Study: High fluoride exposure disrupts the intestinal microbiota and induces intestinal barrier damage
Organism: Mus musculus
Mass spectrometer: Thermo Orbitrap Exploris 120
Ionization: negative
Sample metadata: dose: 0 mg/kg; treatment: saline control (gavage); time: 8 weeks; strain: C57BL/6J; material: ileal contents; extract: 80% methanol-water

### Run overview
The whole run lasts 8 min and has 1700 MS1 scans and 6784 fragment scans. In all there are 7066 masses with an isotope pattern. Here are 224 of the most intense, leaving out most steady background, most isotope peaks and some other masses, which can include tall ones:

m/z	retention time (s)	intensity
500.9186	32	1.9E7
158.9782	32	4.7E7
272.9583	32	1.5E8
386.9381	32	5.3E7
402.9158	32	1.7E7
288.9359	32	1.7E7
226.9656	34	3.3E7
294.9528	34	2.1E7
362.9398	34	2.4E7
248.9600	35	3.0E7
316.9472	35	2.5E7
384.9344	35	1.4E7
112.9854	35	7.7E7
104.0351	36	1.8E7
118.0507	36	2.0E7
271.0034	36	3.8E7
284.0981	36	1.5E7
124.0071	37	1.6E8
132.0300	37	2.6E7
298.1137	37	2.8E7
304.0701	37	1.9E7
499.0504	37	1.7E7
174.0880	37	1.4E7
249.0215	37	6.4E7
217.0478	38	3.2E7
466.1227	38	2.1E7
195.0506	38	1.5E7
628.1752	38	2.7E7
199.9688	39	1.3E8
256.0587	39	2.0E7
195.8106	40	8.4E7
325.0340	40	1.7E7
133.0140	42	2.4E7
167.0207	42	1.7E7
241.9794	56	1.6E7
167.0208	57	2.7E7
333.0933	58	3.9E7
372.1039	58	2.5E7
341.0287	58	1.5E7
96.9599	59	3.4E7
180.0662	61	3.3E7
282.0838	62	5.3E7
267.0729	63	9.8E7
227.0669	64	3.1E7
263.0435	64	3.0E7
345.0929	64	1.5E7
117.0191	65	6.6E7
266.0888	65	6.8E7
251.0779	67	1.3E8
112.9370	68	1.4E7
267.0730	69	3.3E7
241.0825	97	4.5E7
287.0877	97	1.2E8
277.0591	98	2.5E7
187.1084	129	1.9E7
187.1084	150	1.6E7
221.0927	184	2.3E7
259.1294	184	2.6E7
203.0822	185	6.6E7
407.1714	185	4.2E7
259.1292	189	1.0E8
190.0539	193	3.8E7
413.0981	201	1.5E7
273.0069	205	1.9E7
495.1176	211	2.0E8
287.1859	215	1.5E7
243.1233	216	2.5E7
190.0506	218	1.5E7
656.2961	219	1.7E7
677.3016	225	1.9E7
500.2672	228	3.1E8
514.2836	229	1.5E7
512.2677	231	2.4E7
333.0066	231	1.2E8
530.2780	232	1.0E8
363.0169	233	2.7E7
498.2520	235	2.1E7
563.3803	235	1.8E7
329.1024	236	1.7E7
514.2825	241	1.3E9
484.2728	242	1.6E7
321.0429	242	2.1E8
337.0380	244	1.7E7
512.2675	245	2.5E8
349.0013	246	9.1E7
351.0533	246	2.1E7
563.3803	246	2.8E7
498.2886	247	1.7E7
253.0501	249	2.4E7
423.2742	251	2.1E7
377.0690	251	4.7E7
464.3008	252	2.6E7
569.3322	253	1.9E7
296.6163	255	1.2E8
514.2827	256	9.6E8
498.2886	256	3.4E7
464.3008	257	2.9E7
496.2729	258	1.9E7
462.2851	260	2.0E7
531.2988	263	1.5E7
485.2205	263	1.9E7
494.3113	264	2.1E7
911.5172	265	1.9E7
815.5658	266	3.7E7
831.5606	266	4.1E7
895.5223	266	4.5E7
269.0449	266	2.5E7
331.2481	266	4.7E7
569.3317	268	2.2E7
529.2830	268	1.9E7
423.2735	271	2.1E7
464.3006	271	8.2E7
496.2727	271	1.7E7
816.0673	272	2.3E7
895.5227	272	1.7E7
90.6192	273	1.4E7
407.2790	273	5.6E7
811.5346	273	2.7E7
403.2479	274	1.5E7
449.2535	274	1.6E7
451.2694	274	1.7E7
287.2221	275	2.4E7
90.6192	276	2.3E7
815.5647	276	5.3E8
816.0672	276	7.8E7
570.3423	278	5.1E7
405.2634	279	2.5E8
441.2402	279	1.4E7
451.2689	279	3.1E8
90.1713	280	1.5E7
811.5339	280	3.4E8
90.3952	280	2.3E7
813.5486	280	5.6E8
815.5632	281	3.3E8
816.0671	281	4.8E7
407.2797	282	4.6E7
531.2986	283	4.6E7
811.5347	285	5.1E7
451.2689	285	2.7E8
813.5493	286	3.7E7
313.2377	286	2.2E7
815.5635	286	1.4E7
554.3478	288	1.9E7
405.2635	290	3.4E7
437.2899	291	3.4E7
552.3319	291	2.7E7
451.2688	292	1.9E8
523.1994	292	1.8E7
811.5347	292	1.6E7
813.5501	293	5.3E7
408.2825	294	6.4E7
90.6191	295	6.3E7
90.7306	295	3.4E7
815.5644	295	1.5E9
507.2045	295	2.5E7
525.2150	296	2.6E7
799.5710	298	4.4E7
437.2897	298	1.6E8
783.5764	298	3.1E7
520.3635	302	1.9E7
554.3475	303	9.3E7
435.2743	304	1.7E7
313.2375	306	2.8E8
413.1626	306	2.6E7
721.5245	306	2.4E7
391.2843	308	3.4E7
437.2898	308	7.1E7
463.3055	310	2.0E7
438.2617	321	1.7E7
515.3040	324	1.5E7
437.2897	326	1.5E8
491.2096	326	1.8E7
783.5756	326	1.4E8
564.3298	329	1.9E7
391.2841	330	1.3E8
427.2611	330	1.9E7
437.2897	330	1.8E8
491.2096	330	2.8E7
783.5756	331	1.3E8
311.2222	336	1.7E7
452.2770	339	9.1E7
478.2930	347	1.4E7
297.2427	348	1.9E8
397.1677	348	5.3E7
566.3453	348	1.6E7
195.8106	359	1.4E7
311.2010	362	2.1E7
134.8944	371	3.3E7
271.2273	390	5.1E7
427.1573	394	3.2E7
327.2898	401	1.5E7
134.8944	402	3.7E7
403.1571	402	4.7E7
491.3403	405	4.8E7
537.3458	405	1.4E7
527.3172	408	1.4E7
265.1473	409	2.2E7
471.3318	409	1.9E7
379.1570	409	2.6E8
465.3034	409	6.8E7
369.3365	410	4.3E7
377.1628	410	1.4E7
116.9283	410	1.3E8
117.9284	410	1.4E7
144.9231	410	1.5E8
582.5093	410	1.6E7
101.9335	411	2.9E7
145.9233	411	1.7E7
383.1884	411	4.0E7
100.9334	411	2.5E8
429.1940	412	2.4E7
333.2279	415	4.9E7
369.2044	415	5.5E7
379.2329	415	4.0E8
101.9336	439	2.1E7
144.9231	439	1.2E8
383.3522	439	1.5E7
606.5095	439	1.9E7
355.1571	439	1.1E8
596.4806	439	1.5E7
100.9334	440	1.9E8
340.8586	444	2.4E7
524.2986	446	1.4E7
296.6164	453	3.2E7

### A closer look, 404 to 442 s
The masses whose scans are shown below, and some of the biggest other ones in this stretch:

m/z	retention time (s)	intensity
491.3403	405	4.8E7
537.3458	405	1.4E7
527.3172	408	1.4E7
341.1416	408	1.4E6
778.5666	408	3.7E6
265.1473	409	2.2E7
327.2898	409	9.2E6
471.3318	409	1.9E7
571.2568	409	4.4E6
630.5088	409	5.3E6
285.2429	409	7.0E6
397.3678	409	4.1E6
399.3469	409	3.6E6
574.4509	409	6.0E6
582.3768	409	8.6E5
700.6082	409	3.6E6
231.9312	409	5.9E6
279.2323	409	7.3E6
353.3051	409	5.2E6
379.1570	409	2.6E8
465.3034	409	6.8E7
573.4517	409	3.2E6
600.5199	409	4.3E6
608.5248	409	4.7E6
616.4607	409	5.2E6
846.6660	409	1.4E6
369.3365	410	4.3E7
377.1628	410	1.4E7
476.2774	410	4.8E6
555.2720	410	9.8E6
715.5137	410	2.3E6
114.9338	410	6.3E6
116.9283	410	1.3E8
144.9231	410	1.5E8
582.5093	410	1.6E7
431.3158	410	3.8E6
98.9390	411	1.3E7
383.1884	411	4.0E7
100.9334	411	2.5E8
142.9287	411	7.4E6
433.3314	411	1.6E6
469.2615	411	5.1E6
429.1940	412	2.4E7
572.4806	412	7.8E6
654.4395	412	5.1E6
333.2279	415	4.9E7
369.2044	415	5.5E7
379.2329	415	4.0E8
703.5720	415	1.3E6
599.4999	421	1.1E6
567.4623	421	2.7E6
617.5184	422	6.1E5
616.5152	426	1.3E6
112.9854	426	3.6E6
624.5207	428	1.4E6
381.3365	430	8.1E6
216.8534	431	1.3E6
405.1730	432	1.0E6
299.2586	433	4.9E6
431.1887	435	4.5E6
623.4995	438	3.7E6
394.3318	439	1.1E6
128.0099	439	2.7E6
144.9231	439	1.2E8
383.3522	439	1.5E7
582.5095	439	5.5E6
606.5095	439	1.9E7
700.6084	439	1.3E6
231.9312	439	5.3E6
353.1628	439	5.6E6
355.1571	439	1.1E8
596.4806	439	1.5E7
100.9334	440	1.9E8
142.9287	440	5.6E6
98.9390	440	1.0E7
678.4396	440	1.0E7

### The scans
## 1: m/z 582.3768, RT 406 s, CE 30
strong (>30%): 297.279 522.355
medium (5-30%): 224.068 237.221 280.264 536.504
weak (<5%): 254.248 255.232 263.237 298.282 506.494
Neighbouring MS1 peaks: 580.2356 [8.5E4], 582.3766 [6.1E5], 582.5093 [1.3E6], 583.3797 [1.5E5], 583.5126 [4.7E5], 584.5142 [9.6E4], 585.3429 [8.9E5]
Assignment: Mass differences fit C2H4O2 to 522.355. Tentatively the lipid LPC 19:0 (C27H56NO7P, [M+HCOO]-). Estimated probability 0.69. The spectrum may be mixed.

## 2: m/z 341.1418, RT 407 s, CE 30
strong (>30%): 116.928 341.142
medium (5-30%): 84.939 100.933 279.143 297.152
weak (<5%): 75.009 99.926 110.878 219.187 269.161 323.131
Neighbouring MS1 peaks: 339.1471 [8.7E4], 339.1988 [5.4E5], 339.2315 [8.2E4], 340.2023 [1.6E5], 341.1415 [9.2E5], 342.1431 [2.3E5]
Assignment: Mass differences fit CO2 to 297.152.

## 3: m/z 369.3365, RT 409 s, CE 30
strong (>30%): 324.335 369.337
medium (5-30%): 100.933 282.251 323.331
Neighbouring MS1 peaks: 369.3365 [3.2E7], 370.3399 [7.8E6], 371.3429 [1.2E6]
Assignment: Mass differences fit CH2O2 to 323.331. Best ion formula, uncertain: C23H45O3-. Some main peaks are unassigned, so the spectrum may be mixed.

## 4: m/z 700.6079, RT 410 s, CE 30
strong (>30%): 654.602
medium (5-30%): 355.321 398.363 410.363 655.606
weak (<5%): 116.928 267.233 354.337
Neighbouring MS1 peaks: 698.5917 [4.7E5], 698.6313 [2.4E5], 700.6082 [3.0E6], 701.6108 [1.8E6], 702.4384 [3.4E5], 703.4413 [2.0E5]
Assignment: Composition C41H82NO7-; not identified further. Estimated probability 1.00. Likely class: Sphingolipids.

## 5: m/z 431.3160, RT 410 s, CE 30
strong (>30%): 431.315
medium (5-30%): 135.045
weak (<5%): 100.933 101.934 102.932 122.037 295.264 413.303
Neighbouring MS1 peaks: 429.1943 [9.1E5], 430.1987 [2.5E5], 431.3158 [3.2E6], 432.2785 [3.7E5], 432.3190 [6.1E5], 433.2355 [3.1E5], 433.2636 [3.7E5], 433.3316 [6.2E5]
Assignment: Composition C27H43O4-; not identified further. Estimated probability 0.98. Likely class: Prenol lipids.

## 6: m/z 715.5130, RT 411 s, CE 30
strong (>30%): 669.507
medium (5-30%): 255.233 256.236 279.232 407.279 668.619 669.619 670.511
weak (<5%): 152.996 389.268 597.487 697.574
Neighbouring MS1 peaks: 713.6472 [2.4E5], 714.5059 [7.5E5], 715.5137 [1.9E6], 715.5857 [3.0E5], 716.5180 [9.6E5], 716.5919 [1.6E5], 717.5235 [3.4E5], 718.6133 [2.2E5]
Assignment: Composition C43H71O8-; not identified further. Estimated probability 0.96.

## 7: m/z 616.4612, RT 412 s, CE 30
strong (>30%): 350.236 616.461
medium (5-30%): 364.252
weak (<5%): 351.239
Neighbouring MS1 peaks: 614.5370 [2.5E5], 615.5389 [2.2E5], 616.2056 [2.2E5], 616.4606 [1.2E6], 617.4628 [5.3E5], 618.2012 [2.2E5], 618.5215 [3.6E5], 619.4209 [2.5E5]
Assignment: Likely formula C34H67NO6S ([M-H]-, ion C34H66NO6S-). Estimated probability 0.92.

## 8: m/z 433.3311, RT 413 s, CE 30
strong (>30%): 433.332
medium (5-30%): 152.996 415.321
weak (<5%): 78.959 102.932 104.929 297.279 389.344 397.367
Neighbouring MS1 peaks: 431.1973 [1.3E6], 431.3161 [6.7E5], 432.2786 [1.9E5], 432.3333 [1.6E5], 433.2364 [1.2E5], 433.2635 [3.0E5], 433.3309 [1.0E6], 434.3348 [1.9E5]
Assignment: Mass differences fit H2O to 415.321. Composition C27H45O4-; not identified further. This scan alone may not settle the call.

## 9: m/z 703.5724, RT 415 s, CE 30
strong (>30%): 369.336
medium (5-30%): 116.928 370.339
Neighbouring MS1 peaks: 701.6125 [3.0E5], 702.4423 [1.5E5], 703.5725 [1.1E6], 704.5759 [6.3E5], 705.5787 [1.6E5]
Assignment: Formula candidates: C40H79O9-, score 0.67.

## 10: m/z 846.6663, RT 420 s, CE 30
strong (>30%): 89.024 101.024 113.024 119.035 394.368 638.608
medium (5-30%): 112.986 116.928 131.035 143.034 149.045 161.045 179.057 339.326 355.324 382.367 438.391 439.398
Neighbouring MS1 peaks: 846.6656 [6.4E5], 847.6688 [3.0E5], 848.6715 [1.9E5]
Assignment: Composition C47H92NO11-; not identified further. Estimated probability 0.97.

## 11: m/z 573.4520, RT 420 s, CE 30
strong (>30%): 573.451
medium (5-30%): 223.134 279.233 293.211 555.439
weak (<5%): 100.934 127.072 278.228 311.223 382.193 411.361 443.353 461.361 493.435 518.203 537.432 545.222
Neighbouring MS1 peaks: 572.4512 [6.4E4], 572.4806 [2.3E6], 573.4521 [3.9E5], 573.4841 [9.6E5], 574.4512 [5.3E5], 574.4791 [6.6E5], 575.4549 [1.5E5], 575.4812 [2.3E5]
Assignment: No annotation. The spectrum may be mixed.

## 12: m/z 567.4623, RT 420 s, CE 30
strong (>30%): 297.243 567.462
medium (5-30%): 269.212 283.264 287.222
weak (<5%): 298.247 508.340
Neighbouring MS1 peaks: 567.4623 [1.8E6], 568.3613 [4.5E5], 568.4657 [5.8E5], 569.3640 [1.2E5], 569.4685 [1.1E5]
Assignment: Composition C34H63O6-; not identified further. Estimated probability 0.99.

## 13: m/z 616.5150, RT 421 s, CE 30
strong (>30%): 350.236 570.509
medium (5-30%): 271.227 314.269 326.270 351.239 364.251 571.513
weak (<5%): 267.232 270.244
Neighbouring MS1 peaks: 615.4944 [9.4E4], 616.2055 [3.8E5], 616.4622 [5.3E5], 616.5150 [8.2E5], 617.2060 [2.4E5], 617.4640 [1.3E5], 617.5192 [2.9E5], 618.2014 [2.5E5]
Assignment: Mass differences fit CH2O2 to 570.509. Composition C35H70NO7-; not identified further. Estimated probability 0.99. Likely class: Sphingolipids. The spectrum may be mixed.

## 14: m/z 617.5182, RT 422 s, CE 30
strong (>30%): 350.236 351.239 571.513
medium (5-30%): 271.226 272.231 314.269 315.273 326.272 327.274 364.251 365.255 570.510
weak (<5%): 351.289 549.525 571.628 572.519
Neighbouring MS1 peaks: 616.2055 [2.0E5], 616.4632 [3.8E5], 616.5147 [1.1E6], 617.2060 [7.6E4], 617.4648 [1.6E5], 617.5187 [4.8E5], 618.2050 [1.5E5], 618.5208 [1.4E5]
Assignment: Mass differences fit CH2O2 to 571.513. Composition C35H70NO7-; not identified further. The selected precursor is its M+1 isotope peak.

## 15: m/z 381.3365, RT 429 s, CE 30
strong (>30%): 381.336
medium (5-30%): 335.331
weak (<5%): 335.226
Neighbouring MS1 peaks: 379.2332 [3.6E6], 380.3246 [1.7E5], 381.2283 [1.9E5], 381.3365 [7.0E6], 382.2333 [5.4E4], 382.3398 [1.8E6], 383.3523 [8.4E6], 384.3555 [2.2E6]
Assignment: Composition C24H45O3-; not identified further. Estimated probability 1.00.

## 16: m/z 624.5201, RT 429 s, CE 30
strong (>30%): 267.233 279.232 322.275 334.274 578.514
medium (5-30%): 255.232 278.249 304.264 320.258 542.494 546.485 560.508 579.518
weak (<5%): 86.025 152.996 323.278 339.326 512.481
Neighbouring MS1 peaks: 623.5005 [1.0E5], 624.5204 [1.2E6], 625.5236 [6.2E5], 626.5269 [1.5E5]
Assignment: Composition C37H70NO6-; not identified further. Estimated probability 0.99.

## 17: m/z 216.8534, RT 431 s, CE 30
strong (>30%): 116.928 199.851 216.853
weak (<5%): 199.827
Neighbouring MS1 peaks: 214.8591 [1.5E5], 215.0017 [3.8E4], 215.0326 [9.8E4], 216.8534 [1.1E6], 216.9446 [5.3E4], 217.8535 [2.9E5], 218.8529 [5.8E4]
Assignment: Reads as inorganic or metal-containing ion. Estimated probability 0.80.

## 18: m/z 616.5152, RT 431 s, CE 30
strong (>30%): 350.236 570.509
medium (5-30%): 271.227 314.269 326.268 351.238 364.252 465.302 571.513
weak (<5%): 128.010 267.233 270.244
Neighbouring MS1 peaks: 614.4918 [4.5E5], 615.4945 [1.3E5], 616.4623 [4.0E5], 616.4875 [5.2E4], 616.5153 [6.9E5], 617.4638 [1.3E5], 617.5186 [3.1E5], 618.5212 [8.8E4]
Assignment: Mass differences fit CH2O2 to 570.509. Composition C35H70NO7-; not identified further. Estimated probability 0.99. Likely class: Sphingolipids.

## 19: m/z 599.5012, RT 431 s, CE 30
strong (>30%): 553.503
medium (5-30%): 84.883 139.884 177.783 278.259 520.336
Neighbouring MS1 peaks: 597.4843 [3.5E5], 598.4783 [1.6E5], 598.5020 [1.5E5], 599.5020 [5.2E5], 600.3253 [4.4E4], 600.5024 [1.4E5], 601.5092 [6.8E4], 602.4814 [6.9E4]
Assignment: Reads as inorganic or metal-containing ion. Estimated probability 0.65.

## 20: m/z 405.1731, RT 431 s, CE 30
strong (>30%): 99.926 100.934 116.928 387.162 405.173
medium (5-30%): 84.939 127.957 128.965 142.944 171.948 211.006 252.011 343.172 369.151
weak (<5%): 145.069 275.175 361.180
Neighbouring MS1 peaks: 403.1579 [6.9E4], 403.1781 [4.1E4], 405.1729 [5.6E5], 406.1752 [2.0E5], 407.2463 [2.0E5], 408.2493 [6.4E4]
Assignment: Mass differences fit H2O to 387.162, 2 H2O to 369.151.

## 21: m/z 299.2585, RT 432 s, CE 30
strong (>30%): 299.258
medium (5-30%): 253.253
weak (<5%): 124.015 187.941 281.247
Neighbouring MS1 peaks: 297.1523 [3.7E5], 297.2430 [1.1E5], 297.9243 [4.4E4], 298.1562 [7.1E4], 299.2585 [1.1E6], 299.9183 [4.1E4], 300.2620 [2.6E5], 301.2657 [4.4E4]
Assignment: Composition C18H35O3-; not identified further. Estimated probability 1.00.

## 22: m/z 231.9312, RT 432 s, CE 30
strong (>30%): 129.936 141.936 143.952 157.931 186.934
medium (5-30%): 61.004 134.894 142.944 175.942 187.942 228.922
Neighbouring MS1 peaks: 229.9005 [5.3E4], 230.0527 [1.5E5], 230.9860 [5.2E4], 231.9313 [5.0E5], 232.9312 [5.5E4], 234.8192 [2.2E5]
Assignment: Reads as inorganic or metal-containing ion. Estimated probability 0.80.

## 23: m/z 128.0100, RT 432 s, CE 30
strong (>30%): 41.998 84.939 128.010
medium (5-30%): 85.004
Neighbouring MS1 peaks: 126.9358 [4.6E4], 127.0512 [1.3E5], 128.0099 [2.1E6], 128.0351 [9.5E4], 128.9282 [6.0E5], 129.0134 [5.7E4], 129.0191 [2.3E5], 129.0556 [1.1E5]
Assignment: Mass differences fit HNCO to 85.004. Composition C3H2N3O3-; not identified further. Estimated probability 1.00.

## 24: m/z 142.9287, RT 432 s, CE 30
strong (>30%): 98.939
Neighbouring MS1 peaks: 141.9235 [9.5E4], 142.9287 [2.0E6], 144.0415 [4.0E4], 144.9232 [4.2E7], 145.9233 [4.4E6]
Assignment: Reads as inorganic or metal-containing ion. This scan alone may not settle the call. Estimated probability 0.78.

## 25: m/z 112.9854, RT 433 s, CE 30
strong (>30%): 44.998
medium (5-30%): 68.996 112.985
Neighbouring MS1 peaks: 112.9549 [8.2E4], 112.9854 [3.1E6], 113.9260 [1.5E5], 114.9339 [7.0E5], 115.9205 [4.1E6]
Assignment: Mass differences fit CO2 to 68.996. Best ion formula, uncertain: C2F3O2-. Some main peaks are unassigned, so the spectrum may be mixed.

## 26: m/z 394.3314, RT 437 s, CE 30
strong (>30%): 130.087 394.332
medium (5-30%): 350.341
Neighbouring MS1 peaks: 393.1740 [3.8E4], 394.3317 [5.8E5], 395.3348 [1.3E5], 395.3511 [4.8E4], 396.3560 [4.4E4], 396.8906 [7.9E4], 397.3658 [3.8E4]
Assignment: Likely formula C24H45NO3 ([M-H]-, ion C24H44NO3-). Estimated probability 0.99. Likely class: Carboxylic acids and derivatives.

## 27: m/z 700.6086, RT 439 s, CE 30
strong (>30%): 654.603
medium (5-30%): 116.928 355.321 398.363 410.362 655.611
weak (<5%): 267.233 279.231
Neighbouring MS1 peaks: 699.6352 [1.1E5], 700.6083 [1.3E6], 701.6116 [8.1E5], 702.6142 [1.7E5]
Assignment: Composition C41H82NO7-; not identified further. Estimated probability 1.00.

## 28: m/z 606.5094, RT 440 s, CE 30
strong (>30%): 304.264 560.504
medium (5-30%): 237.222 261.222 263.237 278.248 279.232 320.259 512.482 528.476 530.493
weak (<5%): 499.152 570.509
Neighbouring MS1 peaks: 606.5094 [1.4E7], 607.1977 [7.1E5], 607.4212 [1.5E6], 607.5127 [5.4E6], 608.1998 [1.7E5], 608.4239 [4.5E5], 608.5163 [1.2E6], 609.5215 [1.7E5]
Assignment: Composition C37H68NO5-; not identified further. Estimated probability 1.00.

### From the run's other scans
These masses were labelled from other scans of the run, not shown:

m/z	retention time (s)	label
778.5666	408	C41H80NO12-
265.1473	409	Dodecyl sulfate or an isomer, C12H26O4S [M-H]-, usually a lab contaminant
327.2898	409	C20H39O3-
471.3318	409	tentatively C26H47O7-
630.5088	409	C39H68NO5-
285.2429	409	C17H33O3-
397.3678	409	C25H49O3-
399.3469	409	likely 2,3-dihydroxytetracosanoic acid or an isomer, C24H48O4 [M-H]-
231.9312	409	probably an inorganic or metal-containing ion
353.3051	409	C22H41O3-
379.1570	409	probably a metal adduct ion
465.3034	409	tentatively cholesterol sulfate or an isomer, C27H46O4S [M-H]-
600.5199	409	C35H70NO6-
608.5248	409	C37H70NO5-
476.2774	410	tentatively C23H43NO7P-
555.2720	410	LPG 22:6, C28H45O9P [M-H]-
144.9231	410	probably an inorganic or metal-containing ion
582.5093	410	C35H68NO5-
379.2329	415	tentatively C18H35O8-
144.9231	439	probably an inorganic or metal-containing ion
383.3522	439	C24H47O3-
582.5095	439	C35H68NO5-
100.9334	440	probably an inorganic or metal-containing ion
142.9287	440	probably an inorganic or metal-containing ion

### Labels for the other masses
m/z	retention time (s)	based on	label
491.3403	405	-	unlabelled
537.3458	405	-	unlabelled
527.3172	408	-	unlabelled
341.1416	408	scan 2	unlabelled
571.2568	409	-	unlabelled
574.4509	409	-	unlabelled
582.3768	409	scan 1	tentatively LPC 19:0, C27H56NO7P [M+HCOO]- (the spectrum may be mixed)
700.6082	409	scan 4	C41H82NO7-
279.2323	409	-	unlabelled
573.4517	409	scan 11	unlabelled
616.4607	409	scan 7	probably C34H67NO6S [M-H]-
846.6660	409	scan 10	C47H92NO11-
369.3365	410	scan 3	tentatively C23H45O3- (the spectrum may be mixed)
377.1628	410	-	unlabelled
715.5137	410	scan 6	C43H71O8-
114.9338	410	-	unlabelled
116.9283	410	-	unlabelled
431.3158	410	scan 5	C27H43O4-
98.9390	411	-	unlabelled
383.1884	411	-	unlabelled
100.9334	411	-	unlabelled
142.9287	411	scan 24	probably an inorganic or metal-containing ion
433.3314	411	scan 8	probably C27H45O4-
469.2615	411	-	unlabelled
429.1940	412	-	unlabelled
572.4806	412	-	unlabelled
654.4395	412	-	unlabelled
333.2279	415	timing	probably [M-H]- of the molecule that gives 379.2329 (tentatively C17H34O6)
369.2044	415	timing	probably [M+Cl]- of the molecule that gives 379.2329 (tentatively C17H34O6)
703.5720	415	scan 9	unlabelled
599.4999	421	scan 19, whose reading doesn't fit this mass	unlabelled
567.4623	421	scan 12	C34H63O6-
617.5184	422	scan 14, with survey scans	probably an isotope peak of 616.5152
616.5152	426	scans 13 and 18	C35H70NO7- (the spectrum may be mixed)
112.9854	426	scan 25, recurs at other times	tentatively C2F3O2- (the spectrum may be mixed) (perhaps background, or a peak's tail)
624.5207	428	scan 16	C37H70NO6-
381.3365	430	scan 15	C24H45O3-
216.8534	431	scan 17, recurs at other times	probably an inorganic or metal-containing ion (perhaps background, or a peak's tail)
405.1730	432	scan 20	unlabelled
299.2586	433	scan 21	C18H35O3-
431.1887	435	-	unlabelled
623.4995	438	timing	probably [M+NO3]- of the molecule that gives 606.5095 (C36H67NO3)
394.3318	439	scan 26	probably C24H45NO3 [M-H]-
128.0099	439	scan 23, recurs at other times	C3H2N3O3- (perhaps background, or a peak's tail)
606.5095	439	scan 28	C37H68NO5-, which with 596.4806 and 623.4995 fits [M+HCOO]- of C36H67NO3
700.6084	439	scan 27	C41H82NO7-
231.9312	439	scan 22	probably an inorganic or metal-containing ion
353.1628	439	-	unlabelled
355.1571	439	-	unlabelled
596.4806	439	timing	probably [M+Cl]- of the molecule that gives 606.5095 (C36H67NO3)
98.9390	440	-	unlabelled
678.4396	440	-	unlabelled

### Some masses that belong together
- At 415 s, 3 masses probably come from one molecule, C17H34O6: 379.2329 [M+HCOO]-, 333.2279 [M-H]- and 369.2044 [M+Cl]-.
- At 439 s, 3 masses probably come from one molecule, C36H67NO3: 606.5095 [M+HCOO]-, 596.4806 [M+Cl]- and 623.4995 [M+NO3]-.